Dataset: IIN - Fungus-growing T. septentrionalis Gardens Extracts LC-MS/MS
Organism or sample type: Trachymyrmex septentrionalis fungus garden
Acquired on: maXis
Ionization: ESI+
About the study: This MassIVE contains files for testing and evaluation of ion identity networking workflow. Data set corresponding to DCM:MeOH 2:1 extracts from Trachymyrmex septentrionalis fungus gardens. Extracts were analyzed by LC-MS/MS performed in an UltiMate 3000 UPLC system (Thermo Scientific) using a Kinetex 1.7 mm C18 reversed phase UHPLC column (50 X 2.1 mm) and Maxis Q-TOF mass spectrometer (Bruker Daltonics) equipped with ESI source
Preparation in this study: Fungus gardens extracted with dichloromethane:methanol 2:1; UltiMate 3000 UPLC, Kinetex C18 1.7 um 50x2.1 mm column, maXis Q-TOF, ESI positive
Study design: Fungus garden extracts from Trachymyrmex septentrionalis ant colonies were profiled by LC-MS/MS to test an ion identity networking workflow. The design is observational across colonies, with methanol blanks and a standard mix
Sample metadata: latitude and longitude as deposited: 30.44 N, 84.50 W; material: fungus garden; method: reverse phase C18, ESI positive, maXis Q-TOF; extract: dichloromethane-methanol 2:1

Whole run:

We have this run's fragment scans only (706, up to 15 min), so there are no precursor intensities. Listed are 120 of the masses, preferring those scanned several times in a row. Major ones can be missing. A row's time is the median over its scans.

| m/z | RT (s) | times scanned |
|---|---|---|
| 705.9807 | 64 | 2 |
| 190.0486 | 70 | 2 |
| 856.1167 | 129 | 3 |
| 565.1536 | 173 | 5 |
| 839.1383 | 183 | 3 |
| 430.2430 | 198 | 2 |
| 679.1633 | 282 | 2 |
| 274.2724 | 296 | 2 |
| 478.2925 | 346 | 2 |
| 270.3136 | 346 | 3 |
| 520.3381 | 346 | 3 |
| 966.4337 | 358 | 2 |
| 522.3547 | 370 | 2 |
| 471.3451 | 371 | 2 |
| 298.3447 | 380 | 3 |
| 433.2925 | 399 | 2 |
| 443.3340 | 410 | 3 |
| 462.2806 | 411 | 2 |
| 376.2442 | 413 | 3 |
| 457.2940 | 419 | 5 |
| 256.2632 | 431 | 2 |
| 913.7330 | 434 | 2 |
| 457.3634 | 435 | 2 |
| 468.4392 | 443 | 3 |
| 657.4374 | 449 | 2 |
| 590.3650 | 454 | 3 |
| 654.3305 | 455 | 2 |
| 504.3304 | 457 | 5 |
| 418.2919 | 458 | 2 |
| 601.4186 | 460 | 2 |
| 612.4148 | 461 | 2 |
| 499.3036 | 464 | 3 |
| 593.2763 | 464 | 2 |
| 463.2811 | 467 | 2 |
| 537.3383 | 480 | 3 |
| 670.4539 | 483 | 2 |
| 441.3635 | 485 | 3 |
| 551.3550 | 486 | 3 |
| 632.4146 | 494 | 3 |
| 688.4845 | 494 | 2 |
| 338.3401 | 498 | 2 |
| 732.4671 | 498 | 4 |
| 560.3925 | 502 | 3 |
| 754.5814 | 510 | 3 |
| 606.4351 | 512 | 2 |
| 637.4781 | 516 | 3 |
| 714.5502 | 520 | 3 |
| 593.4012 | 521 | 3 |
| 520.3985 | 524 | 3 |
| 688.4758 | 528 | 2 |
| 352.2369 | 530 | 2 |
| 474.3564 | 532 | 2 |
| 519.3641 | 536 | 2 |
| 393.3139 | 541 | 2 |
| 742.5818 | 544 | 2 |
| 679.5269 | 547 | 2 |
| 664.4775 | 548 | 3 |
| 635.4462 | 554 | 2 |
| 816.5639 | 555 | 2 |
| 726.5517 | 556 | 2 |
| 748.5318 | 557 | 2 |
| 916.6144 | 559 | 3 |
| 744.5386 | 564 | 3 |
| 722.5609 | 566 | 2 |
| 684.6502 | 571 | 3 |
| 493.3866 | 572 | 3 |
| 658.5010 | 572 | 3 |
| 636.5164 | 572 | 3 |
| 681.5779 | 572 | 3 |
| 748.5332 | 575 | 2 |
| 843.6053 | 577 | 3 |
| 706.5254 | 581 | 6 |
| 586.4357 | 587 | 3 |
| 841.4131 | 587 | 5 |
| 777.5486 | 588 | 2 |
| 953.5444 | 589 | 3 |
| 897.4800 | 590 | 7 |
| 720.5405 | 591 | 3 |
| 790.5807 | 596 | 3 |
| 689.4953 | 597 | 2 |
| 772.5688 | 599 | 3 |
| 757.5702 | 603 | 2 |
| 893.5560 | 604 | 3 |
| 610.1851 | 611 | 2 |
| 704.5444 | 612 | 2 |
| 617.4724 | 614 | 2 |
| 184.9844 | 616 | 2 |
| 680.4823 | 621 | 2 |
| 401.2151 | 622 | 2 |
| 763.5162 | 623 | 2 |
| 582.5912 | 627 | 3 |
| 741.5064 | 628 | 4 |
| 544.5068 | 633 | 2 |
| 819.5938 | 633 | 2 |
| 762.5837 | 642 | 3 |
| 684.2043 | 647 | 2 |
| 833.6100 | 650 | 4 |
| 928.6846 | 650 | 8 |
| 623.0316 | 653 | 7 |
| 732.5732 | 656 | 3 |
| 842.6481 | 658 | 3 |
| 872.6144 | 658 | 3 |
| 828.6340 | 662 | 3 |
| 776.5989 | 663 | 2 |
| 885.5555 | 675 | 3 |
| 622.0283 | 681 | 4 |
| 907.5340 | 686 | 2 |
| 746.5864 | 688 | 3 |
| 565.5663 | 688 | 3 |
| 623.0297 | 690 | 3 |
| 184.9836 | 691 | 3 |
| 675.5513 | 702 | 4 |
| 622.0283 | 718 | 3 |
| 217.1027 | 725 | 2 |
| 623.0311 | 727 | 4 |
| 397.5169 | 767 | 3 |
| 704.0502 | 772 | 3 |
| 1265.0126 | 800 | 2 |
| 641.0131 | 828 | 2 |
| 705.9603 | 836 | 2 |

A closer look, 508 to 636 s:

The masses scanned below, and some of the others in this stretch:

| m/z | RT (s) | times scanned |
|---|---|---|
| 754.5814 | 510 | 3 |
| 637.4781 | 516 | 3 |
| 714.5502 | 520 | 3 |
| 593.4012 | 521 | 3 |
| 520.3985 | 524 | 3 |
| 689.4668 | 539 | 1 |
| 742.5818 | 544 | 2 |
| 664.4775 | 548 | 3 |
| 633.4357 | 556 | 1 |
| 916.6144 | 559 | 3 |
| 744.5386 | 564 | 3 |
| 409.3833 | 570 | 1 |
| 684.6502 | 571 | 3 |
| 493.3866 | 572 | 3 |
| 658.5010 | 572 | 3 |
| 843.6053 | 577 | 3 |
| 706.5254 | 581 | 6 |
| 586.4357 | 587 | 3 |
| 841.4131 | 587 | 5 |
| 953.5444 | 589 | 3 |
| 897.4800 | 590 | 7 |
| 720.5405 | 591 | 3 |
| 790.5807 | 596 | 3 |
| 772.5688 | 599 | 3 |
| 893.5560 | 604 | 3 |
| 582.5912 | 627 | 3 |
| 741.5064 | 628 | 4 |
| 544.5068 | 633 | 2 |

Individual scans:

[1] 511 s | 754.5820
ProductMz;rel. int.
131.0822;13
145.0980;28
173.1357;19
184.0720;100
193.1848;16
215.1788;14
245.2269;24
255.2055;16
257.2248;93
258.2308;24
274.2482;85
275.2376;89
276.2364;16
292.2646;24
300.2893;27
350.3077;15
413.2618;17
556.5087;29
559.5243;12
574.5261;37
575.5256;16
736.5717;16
Losses from the precursor: H2O to 736.5717.

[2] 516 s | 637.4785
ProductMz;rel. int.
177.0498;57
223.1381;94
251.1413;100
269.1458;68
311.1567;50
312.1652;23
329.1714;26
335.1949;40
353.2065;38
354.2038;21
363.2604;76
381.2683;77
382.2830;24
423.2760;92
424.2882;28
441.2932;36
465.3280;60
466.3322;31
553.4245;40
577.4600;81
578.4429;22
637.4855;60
Ion formula probably C39H66NaO5+. This ion alone may not settle the call. Some main peaks are unassigned, so the spectrum may be mixed.

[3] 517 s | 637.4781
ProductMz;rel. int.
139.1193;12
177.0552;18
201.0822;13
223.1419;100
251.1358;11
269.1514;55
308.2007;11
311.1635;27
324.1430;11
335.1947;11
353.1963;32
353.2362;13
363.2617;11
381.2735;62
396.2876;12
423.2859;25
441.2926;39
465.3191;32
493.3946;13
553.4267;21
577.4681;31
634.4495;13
Ion formula probably C39H66NaO5+. This ion alone may not settle the call. Some main peaks are unassigned, so the spectrum may be mixed.

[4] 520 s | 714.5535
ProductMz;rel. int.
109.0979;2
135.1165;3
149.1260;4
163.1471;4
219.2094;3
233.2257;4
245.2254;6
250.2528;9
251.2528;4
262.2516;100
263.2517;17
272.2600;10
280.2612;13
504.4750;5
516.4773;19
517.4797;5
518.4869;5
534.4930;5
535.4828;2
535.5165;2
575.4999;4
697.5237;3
Tentatively the lipid HexCer 34:2;O3 (C40H75NO9, [M+H]+).
Peak assignments:
  233.2257 = C17H29+
  245.2254 = C18H29+
  250.2528 = C17H32N+
  262.2516 = C18H32N+
  272.2600 = C16H34NO2+
  280.2612 = C18H34NO+
  504.4750 = C33H62NO2+
  516.4773 = C34H62NO2+
  575.4999 = C37H67O4+

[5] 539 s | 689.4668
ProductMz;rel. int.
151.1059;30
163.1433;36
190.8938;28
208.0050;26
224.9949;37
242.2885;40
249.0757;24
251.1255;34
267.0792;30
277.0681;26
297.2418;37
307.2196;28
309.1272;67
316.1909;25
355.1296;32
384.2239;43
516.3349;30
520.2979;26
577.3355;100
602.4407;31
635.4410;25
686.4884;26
Fragments with one fitting formula: 163.1433 C7H19N2O2+.

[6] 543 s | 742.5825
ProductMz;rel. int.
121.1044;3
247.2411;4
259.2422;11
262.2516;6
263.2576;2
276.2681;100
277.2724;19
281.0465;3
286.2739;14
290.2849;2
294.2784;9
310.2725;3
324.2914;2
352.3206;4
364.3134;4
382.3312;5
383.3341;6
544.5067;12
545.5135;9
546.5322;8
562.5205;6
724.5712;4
[M+H]+ of HexCer 36:2;O3, C42H79NO9.
Peak assignments:
  247.2411 = C18H31+
  259.2422 = C19H31+
  262.2516 = C18H32N+
  276.2681 = C19H34N+
  286.2739 = C17H36NO2+
  294.2784 = C19H36NO+
  382.3312 = C23H44NO3+
  544.5067 = C36H66NO2+
  545.5135 = C33H69O5+
  562.5205 = C36H68NO3+

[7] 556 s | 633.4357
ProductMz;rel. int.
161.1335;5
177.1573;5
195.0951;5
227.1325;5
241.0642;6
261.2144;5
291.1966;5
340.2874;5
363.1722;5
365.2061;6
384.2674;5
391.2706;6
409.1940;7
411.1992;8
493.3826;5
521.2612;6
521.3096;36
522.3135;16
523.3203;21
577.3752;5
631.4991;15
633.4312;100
Losses from the precursor: C4H8 to 577.3752. Fragments with one fitting formula: 161.1335 C12H17+.

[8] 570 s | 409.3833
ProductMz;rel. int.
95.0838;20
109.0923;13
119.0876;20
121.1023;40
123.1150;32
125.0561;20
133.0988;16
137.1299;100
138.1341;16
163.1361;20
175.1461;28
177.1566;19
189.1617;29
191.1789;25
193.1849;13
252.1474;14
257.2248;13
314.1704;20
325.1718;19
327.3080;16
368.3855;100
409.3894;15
Ion formula probably C30H49+. This scan alone may not settle the call. Some main peaks are unassigned, so the spectrum may be mixed.

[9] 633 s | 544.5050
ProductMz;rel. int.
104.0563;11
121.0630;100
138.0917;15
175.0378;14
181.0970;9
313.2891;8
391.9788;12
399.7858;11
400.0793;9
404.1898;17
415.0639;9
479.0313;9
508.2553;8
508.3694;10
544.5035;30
The ion is C36H66NO2+. This scan alone may not settle the call. Some main peaks are unassigned, so the spectrum may be mixed.

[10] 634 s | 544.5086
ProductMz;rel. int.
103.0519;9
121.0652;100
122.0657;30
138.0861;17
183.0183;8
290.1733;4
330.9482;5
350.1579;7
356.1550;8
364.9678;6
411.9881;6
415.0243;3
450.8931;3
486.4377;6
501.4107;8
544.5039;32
The ion is C36H66NO2+. Likely class: Phenols.
Peak assignments:
  121.0652 = C8H9O+
  544.5039 = precursor

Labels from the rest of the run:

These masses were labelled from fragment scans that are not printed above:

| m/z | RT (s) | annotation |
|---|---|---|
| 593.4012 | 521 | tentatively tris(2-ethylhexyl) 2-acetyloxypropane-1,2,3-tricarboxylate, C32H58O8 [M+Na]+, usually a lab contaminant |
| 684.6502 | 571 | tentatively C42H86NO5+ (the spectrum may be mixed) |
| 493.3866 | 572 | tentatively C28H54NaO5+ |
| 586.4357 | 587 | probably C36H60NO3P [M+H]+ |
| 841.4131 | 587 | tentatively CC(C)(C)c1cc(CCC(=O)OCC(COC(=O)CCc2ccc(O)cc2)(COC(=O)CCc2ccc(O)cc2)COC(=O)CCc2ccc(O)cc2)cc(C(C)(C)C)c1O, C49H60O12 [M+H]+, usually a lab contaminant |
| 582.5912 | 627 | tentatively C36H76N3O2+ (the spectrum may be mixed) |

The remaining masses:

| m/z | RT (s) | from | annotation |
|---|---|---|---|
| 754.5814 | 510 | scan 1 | unknown |
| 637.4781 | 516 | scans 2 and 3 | tentatively C39H66NaO5+ (the spectrum may be mixed) |
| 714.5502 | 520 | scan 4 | tentatively HexCer 34:2;O3, C40H75NO9 [M+H]+ |
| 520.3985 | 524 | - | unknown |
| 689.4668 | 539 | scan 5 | unknown |
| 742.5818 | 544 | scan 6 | HexCer 36:2;O3, C42H79NO9 [M+H]+ |
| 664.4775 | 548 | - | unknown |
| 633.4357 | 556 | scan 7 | unknown |
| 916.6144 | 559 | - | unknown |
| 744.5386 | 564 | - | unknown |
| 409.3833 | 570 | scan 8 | tentatively C30H49+ (the spectrum may be mixed) |
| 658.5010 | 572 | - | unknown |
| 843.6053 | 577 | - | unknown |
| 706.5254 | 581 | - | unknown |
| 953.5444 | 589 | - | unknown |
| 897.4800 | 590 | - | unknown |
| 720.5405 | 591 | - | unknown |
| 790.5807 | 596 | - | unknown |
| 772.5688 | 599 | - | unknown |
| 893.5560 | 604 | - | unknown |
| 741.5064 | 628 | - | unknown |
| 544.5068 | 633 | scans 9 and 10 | probably C36H66NO2+ (the spectrum may be mixed) |